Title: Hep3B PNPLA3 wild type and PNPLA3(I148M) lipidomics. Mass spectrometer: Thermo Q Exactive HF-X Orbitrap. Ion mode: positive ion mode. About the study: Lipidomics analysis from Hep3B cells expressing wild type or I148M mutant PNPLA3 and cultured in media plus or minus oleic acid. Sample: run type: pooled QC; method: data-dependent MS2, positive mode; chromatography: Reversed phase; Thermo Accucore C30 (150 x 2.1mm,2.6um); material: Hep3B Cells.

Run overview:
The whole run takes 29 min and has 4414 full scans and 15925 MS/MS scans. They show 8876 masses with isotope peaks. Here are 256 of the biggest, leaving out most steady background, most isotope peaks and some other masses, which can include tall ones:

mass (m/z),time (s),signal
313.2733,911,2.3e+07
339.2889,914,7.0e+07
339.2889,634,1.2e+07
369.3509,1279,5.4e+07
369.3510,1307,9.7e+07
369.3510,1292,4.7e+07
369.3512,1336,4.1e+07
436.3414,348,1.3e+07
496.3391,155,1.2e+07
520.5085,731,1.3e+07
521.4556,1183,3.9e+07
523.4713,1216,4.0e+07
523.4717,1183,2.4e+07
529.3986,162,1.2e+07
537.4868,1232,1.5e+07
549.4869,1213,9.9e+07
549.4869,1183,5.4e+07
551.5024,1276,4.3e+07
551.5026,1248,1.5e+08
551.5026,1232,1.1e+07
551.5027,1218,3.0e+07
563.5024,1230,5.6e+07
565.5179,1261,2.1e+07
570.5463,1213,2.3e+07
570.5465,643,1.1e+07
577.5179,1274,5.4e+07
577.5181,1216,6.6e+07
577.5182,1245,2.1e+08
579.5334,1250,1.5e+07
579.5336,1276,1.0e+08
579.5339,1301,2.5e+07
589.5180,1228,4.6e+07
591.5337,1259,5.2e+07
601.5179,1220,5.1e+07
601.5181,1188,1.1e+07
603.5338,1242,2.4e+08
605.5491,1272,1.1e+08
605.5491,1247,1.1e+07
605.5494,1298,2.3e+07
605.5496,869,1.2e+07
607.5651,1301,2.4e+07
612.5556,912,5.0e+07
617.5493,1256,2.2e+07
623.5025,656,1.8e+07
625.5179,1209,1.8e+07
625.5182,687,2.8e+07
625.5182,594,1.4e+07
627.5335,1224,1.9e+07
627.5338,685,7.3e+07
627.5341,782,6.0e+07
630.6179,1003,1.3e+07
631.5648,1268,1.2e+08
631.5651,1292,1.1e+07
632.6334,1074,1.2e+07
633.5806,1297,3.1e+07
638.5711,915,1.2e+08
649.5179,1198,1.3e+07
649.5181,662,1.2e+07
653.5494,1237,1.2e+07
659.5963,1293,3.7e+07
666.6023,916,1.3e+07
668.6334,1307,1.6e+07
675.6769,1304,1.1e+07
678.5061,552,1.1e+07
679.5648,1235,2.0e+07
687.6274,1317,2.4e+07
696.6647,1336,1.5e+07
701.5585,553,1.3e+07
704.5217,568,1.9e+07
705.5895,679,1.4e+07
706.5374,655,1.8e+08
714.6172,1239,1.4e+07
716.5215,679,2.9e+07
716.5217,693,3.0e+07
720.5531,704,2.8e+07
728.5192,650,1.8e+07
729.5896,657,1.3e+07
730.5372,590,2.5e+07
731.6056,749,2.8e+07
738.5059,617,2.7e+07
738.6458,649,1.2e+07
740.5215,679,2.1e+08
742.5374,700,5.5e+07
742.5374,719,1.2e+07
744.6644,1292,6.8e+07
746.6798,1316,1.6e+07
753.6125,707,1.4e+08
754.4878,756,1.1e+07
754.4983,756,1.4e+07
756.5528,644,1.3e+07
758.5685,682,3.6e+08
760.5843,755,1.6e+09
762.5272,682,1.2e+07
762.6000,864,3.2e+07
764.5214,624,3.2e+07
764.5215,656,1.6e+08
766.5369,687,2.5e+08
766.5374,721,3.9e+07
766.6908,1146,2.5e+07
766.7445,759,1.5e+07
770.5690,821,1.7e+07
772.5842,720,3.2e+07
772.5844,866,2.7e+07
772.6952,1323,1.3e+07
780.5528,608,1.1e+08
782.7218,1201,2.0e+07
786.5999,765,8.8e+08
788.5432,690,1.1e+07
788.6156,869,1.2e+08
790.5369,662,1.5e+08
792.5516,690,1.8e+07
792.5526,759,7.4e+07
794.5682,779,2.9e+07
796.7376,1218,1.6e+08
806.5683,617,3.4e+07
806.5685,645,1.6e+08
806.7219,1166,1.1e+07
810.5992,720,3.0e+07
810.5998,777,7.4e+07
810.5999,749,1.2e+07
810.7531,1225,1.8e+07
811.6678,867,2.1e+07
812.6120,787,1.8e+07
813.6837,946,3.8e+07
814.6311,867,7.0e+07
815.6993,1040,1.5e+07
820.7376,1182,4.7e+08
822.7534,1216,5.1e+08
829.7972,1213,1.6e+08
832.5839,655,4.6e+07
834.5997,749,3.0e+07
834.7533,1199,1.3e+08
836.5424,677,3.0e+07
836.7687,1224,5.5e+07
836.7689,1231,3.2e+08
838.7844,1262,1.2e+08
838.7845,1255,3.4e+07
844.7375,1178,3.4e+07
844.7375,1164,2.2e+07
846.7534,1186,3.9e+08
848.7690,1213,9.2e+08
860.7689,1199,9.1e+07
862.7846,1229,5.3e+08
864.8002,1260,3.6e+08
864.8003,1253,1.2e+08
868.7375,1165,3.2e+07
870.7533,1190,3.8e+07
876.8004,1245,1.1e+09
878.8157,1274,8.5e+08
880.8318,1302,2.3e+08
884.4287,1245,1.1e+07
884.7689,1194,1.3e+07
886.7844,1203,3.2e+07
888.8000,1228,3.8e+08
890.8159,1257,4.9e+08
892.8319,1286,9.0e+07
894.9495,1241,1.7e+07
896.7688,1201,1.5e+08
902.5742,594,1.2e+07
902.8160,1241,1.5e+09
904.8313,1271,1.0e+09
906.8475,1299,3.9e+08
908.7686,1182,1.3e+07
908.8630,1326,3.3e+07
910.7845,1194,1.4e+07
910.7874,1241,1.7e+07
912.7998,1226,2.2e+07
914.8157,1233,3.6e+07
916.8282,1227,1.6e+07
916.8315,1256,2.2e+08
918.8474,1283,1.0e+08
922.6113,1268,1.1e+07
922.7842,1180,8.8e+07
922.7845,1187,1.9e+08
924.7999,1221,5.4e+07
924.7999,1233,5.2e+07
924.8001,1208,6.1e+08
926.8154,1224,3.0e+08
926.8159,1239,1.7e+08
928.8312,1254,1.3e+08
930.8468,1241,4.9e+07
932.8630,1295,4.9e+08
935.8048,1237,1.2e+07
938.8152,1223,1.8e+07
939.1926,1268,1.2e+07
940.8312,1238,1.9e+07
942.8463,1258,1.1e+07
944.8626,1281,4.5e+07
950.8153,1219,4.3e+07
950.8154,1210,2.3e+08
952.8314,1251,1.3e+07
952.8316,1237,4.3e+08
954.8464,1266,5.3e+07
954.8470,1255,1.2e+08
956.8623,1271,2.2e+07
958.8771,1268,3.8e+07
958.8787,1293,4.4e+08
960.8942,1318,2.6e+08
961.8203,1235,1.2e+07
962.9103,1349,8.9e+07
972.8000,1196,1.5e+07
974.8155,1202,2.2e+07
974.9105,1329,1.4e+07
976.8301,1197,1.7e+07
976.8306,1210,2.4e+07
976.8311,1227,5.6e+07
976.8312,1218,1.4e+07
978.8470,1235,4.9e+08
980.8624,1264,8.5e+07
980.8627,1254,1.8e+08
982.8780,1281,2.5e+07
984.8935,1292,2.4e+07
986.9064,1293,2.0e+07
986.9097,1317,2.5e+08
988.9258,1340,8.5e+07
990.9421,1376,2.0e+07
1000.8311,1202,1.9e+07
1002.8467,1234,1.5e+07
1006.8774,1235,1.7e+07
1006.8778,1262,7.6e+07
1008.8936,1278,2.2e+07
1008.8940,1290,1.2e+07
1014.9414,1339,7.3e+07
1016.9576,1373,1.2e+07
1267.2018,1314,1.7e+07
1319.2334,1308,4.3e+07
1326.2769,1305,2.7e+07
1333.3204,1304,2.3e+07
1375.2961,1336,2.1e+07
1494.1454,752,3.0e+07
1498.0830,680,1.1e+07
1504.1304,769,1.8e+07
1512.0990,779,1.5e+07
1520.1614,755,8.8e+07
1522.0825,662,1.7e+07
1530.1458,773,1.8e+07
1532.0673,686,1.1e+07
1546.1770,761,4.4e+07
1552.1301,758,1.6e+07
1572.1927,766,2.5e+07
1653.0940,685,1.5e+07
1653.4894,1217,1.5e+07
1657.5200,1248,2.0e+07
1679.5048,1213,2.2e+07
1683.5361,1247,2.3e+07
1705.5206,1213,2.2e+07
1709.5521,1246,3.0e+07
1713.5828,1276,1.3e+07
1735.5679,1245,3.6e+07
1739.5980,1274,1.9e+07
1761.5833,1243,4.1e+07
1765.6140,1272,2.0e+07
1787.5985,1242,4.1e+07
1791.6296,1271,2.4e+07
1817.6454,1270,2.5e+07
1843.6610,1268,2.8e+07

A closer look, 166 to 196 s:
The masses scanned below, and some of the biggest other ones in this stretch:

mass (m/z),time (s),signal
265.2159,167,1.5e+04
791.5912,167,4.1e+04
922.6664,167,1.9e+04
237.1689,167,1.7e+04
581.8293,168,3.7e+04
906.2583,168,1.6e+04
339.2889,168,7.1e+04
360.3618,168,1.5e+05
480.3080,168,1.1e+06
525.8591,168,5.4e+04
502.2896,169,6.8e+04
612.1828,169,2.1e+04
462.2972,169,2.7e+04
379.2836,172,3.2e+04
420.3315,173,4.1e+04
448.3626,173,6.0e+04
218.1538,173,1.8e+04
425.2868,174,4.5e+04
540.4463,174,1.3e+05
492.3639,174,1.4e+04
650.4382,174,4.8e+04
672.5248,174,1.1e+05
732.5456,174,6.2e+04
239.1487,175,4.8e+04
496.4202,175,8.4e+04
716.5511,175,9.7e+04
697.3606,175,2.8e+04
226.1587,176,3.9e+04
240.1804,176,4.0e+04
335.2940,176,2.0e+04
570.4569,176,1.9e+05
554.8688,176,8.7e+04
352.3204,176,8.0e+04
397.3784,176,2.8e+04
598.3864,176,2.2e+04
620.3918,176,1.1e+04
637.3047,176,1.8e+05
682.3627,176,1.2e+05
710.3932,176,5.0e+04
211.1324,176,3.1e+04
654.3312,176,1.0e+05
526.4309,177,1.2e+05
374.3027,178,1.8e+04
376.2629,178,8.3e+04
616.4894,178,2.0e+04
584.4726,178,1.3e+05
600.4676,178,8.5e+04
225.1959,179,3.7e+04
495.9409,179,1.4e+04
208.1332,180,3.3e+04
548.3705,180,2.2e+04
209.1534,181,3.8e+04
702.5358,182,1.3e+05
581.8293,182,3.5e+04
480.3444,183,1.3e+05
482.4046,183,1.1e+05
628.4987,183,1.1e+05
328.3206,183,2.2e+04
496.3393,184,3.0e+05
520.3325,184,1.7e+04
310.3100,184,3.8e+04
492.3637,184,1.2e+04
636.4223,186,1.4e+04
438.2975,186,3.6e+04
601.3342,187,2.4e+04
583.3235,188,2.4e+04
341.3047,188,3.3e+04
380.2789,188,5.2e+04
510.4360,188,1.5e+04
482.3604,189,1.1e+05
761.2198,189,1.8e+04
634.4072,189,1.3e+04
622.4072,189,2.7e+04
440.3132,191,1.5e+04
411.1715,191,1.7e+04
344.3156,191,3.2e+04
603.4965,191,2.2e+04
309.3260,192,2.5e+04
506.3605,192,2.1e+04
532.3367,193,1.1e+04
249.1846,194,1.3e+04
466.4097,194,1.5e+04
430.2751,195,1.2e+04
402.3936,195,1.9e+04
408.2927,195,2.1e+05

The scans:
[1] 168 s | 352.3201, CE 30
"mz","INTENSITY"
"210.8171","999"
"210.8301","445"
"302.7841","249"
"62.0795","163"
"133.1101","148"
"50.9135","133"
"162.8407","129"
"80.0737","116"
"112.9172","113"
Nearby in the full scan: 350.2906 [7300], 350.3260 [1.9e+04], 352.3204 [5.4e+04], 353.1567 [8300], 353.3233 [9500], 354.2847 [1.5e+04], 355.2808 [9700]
Ion formula C22H42NO2+; adduct and structure open. This scan alone may not settle the call. Some main peaks are unassigned, so the spectrum may be mixed.

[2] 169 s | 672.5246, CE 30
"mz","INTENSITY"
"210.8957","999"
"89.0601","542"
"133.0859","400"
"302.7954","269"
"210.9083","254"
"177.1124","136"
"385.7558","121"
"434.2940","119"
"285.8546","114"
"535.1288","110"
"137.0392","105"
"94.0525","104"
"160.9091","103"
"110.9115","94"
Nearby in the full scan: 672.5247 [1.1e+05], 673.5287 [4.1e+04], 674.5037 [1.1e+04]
Best ion formula, uncertain: C34H74NO11+. Some main peaks are unassigned, so the spectrum may be mixed.

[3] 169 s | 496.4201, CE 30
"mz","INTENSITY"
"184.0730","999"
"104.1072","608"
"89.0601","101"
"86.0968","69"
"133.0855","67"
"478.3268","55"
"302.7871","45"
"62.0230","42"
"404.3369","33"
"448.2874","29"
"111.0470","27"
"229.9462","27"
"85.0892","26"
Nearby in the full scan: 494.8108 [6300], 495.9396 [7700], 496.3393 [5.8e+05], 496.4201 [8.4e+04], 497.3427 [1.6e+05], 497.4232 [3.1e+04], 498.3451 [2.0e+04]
Unassigned. The spectrum may be mixed.

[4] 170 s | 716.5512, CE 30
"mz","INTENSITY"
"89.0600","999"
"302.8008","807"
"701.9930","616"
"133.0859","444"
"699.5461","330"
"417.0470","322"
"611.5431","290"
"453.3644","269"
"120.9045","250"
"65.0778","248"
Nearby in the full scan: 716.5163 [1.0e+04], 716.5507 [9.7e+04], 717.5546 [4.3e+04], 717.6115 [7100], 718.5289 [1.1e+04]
Unassigned.

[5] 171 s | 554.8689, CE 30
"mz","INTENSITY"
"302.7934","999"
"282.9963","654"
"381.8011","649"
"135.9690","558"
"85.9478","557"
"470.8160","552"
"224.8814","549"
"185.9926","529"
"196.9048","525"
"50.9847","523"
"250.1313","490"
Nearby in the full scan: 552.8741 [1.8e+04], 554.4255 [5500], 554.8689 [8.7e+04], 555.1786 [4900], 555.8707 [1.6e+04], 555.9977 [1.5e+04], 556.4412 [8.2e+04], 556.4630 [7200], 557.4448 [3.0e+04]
Likely inorganic or metal-containing ion.

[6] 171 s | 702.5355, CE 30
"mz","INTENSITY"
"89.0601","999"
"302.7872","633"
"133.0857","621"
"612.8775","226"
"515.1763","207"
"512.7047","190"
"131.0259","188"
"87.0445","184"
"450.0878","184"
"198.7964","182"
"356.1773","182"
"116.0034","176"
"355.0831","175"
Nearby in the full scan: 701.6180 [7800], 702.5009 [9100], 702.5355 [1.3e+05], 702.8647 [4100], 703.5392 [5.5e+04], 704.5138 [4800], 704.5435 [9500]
Not annotated.

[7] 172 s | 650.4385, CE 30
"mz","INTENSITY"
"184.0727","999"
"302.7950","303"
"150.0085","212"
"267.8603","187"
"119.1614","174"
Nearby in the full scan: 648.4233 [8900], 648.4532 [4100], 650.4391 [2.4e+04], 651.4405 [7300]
Likely the lipid PC 25:1;O (C33H64NO9P, [M+H]+).
Fragment ions: 184.0727 = C5H15NO4P+

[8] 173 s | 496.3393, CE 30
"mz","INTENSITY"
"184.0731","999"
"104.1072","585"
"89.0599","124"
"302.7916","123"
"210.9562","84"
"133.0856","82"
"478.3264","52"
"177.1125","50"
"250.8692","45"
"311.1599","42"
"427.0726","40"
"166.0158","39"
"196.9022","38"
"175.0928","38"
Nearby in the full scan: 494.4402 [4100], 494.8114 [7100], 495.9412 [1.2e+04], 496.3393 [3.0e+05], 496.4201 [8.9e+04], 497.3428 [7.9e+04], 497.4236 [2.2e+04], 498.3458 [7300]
Level 3: LPC 16:0 | C24H50NO7P | [M+H]+. The spectrum gives chain length, not branching or attachment site.
Fragment ions: 184.0731 = C5H15NO4P+; 104.1072 = C5H14NO+

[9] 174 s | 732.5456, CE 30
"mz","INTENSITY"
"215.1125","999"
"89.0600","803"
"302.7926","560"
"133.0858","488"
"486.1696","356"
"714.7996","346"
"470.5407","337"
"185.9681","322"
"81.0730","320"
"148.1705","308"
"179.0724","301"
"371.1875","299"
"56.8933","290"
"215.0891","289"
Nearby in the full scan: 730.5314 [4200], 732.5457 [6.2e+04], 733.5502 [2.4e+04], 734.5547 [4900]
Best ion formula, uncertain: C36H78NO13+. Some main peaks are unassigned, so the spectrum may be mixed.

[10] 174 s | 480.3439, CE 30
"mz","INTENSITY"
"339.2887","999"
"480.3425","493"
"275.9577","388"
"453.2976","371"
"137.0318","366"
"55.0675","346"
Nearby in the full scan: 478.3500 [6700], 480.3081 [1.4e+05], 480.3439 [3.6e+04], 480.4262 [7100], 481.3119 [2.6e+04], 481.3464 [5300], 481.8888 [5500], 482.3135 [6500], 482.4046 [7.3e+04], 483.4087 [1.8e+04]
Ion formula C24H51NO6P+; adduct and structure open. This scan alone may not settle the call. The spectrum may be mixed.

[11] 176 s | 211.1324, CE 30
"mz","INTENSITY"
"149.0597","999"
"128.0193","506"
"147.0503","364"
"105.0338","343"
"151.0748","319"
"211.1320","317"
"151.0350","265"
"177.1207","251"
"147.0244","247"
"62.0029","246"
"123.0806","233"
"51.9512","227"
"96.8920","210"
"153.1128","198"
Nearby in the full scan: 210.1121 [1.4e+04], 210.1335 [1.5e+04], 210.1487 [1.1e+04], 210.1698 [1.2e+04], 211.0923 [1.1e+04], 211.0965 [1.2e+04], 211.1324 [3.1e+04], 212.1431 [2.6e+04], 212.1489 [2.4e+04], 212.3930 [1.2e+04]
Best ion formula, uncertain: C12H19O3+. The call may need more than this one scan. Some main peaks are unassigned, so the spectrum may be mixed. The spectrum may be mixed.

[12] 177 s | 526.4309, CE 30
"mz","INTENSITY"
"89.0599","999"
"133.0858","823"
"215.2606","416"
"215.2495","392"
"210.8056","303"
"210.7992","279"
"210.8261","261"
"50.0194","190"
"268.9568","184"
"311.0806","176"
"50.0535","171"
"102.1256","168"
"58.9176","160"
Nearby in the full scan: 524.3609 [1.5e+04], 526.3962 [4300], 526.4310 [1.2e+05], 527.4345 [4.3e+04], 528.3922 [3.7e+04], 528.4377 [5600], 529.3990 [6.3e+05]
No annotation.

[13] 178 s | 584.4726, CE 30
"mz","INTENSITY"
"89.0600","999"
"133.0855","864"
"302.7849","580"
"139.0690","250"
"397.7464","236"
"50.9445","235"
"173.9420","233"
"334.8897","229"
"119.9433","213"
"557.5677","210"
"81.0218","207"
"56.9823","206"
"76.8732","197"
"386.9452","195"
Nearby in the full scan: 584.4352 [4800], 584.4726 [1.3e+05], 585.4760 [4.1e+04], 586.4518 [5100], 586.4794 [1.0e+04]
Best ion formula, uncertain: C30H66NO9+. Some main peaks are unassigned, so the spectrum may be mixed.

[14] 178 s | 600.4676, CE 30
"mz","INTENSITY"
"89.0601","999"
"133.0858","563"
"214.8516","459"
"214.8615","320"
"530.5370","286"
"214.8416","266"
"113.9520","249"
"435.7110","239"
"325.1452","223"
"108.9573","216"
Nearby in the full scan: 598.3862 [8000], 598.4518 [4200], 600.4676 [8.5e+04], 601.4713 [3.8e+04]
Tentatively Polidocanol, CCCCCCCCCCCCOCCOCCOCCOCCOCCOCCOCCOCCOCCO or a related isomer (C30H62O10, [M+NH4]+). Some main peaks are unassigned, so the spectrum may be mixed.

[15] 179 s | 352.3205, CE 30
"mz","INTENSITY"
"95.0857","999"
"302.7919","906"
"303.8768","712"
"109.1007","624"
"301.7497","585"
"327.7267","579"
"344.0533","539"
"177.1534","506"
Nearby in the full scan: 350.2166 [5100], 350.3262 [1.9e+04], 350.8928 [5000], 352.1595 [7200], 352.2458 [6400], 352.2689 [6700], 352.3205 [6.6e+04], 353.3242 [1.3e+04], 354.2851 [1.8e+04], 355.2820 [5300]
Ion formula C22H42NO2+; adduct and structure open. Some main peaks are unassigned, so the spectrum may be mixed.

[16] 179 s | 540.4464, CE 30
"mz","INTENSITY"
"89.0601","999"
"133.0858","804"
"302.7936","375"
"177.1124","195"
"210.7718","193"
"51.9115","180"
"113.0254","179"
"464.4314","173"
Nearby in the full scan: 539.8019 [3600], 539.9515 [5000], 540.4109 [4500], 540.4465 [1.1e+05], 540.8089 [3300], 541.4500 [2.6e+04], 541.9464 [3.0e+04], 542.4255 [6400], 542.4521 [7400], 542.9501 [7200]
Tentatively CCCCCCCCCCCCCCOCCOCCOCCOCCOCCOCCOCCO or a related isomer (C28H58O8, [M+NH4]+).
Ranked candidates for C28H58O8 [M+NH4]+: CCCCCCCCCCCCCCOCCOCCOCCOCCOCCOCCOCCO 0.34; not listed 0.66

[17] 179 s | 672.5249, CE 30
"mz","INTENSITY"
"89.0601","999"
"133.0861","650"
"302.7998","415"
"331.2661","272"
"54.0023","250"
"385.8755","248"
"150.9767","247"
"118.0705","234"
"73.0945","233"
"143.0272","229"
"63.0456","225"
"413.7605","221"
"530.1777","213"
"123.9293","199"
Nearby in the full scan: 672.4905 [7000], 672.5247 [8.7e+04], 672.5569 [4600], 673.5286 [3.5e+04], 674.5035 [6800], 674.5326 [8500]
No confident match or formula.

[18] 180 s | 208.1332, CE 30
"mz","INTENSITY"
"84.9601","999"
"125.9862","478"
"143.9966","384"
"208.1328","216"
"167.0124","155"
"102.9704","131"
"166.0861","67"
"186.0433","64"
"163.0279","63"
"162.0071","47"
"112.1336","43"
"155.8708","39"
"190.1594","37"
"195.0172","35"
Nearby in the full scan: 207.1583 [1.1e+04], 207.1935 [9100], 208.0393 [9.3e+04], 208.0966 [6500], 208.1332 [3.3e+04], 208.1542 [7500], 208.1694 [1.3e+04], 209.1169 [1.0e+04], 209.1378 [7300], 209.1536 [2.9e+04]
Best ion formula, uncertain: C12H18NO2+. The call may need more than this one scan. Some main peaks are unassigned, so the spectrum may be mixed. The spectrum may be mixed.

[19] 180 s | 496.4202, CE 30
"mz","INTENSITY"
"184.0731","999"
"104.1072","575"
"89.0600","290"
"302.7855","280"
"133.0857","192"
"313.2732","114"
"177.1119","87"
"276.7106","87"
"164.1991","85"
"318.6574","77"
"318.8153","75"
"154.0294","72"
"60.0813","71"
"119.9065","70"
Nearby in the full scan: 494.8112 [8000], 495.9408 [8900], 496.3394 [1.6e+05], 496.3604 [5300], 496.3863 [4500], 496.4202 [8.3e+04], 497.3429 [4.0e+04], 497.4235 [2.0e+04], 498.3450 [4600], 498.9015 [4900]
No confident match or formula. The spectrum may be mixed.

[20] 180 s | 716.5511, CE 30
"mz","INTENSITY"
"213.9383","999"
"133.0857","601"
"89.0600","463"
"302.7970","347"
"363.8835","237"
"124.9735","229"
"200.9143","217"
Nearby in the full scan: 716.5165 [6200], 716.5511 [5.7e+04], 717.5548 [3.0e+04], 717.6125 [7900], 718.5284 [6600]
No confident match or formula.

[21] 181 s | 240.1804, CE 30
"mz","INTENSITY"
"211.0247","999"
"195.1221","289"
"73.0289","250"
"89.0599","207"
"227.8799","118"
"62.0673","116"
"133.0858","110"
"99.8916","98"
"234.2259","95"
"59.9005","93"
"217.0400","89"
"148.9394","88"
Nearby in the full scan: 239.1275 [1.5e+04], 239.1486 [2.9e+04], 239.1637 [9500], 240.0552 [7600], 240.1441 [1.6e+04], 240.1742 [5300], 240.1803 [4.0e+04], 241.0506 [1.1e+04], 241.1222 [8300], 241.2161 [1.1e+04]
Best ion formula, uncertain: C10H26NO5+. The call may need more than this one scan. Some main peaks are unassigned, so the spectrum may be mixed. The spectrum may be mixed.

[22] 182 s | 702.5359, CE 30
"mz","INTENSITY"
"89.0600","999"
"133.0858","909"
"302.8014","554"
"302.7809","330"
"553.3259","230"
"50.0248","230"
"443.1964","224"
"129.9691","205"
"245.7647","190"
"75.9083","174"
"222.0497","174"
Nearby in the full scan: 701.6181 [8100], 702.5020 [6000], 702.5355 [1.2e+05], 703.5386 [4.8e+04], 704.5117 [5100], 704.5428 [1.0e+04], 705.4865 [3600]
No confident match or formula.

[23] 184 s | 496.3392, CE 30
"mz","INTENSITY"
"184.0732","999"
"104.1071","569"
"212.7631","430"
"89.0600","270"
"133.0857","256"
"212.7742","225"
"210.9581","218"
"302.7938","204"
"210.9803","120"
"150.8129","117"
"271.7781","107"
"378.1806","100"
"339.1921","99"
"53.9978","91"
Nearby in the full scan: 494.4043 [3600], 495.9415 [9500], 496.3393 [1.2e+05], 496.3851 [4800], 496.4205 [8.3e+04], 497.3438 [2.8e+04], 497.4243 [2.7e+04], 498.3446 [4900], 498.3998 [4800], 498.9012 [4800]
lysophosphatidylcholine; LPC 16:0; C24H50NO7P; [M+H]+.
Fragment ions: 184.0732 = C5H15NO4P+; 104.1071 = C5H14NO+; 53.9978 = C2NO+

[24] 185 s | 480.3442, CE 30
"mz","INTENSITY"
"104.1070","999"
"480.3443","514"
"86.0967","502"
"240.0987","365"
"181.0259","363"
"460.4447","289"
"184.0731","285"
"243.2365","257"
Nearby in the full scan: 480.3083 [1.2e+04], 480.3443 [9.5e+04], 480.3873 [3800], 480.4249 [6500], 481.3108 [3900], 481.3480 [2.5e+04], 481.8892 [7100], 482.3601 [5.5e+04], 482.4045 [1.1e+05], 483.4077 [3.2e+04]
C24H51NO6P+; most likely C24H50NO6P as [M+H]+. No structure assigned. Class: Glycerophospholipids.
Fragment ions: 480.3443 = C24H51NO6P+ (precursor); 184.0731 = C5H15NO4P+; 181.0259 = C5H10O5P+; 104.1070 = C5H14NO+; 86.0967 = C5H12N+

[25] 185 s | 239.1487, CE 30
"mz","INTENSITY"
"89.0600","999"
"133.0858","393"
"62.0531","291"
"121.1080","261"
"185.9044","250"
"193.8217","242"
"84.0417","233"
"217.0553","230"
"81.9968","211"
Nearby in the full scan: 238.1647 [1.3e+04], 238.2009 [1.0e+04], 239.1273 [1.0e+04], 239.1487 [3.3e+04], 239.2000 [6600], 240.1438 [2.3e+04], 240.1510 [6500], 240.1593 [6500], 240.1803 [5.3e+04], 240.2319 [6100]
Tentatively pentaethylene glycol, OCCOCCOCCOCCOCCO (C10H22O6, [M+H]+).

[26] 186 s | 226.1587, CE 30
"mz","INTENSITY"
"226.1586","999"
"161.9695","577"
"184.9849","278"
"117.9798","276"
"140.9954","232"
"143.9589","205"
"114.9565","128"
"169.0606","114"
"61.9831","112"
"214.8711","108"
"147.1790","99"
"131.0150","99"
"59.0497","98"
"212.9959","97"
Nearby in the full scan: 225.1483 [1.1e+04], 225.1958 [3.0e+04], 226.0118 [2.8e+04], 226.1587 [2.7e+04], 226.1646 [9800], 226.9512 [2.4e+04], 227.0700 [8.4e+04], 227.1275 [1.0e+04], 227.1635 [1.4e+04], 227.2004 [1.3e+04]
Likely inorganic or metal-containing ion. The spectrum may be mixed.

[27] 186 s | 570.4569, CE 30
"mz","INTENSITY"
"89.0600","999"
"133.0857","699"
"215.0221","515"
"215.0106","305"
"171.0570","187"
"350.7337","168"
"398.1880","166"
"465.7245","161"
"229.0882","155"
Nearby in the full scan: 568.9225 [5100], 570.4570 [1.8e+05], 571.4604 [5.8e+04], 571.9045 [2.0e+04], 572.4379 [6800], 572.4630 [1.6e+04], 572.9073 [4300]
Unknown.

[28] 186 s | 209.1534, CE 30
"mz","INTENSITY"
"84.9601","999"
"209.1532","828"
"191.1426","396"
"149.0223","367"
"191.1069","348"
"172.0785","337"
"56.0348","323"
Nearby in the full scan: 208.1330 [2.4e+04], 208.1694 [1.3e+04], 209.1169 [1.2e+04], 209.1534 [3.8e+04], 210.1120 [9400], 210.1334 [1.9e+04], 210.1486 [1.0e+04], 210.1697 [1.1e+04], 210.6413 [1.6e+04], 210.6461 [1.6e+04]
Best ion formula, uncertain: C13H21O2+. The call may need more than this one scan. Some main peaks are unassigned, so the spectrum may be mixed.

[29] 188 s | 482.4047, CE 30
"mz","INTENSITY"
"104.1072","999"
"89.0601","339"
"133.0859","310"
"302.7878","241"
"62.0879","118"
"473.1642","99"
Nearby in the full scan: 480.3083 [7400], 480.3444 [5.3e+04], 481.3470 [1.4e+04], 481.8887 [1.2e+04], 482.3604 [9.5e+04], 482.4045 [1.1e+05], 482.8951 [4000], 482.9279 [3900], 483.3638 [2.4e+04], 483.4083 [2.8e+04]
Not annotated.

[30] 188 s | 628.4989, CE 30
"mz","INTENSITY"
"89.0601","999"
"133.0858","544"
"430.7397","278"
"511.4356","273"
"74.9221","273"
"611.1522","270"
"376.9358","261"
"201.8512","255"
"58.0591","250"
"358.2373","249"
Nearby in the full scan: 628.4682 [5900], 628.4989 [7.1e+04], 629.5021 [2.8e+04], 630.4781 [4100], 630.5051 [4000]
Best ion formula, uncertain: C32H70NO10+. Some main peaks are unassigned, so the spectrum may be mixed.

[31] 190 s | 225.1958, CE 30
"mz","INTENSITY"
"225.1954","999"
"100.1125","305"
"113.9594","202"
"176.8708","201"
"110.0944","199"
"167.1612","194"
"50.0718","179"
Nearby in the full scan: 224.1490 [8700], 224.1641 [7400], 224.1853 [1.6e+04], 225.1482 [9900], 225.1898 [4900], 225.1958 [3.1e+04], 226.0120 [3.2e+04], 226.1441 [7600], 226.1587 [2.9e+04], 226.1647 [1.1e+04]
Best ion formula, uncertain: C13H25N2O+. The spectrum may be mixed.

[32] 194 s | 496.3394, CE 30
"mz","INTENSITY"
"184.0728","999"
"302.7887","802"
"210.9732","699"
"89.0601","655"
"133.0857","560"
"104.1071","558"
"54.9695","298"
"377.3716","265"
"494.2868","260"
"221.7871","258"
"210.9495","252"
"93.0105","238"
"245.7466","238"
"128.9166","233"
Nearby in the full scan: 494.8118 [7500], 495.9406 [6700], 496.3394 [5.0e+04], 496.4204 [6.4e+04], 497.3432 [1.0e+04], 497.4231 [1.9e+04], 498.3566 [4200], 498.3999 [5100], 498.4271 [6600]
Best ion formula, uncertain: C24H51NO7P+. Some main peaks are unassigned, so the spectrum may be mixed. The spectrum may be mixed.

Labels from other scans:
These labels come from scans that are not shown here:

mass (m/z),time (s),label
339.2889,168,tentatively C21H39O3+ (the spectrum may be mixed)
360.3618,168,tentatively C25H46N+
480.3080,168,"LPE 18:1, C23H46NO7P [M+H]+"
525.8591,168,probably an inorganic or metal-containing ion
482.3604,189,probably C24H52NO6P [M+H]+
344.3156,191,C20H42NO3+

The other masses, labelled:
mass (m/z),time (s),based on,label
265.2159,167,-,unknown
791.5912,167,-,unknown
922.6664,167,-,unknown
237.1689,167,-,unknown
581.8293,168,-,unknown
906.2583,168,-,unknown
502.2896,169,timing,probably [M+Na]+ of the molecule that gives 480.3080 (LPE 18:1)
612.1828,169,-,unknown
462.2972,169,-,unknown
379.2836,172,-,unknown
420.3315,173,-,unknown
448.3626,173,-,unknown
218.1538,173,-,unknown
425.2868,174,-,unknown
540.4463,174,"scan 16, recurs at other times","tentatively CCCCCCCCCCCCCCOCCOCCOCCOCCOCCOCCOCCO or an isomer, C28H58O8 [M+NH4]+, usually a lab contaminant (perhaps background, or a peak's tail)"
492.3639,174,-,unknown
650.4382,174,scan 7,"likely PC 25:1;O, C33H64NO9P [M+H]+"
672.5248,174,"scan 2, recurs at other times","tentatively C34H74NO11+ (the spectrum may be mixed) (perhaps background, or a peak's tail)"
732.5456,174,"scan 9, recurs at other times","tentatively C36H78NO13+ (the spectrum may be mixed) (perhaps background, or a peak's tail)"
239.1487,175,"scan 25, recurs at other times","tentatively pentaethylene glycol, C10H22O6 [M+H]+, usually a lab contaminant (perhaps background, or a peak's tail)"
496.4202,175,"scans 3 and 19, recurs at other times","unknown (perhaps background, or a peak's tail)"
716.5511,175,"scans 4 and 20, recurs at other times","unknown (perhaps background, or a peak's tail)"
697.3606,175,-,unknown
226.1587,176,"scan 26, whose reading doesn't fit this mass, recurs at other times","unknown (perhaps background, or a peak's tail)"
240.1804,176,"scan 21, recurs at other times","tentatively C10H26NO5+ (the spectrum may be mixed) (perhaps background, or a peak's tail)"
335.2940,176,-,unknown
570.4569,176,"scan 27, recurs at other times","unknown (perhaps background, or a peak's tail)"
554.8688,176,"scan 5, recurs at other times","probably an inorganic or metal-containing ion (perhaps background, or a peak's tail)"
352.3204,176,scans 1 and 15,probably C22H42NO2+ (the spectrum may be mixed)
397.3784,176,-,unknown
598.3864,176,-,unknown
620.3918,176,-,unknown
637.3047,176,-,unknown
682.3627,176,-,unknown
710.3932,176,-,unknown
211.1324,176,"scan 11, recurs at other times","tentatively C12H19O3+ (the spectrum may be mixed) (perhaps background, or a peak's tail)"
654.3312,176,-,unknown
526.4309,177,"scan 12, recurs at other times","unknown (perhaps background, or a peak's tail)"
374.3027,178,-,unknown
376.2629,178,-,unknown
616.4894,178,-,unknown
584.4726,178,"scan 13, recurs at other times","tentatively C30H66NO9+ (the spectrum may be mixed) (perhaps background, or a peak's tail)"
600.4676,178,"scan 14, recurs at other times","tentatively Polidocanol or an isomer, C30H62O10 [M+NH4]+ (the spectrum may be mixed), usually a lab contaminant (perhaps background, or a peak's tail)"
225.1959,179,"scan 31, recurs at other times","tentatively C13H25N2O+ (the spectrum may be mixed) (perhaps background, or a peak's tail)"
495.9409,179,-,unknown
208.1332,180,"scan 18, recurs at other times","tentatively C12H18NO2+ (the spectrum may be mixed) (perhaps background, or a peak's tail)"
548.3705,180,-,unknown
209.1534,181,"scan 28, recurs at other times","tentatively C13H21O2+ (the spectrum may be mixed) (perhaps background, or a peak's tail)"
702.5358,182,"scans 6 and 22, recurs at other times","unknown (perhaps background, or a peak's tail)"
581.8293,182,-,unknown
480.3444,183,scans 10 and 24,probably C24H50NO6P [M+H]+
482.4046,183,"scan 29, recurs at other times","unknown (perhaps background, or a peak's tail)"
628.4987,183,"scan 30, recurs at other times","tentatively C32H70NO10+ (the spectrum may be mixed) (perhaps background, or a peak's tail)"
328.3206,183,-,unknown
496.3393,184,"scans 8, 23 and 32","LPC 16:0, C24H50NO7P [M+H]+"
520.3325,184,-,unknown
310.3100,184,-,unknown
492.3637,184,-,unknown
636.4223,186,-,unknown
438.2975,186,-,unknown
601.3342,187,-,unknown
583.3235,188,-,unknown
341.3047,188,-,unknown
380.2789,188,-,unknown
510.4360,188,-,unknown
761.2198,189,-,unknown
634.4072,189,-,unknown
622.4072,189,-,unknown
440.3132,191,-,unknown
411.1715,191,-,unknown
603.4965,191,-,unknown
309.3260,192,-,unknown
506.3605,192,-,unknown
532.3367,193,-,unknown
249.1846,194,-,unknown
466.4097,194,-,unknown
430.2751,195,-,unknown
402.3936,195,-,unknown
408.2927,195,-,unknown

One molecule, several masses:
- At 168 s, 2 masses probably come from one molecule, LPE 18:1 (C23H46NO7P): 480.3080 [M+H]+ and 502.2896 [M+Na]+.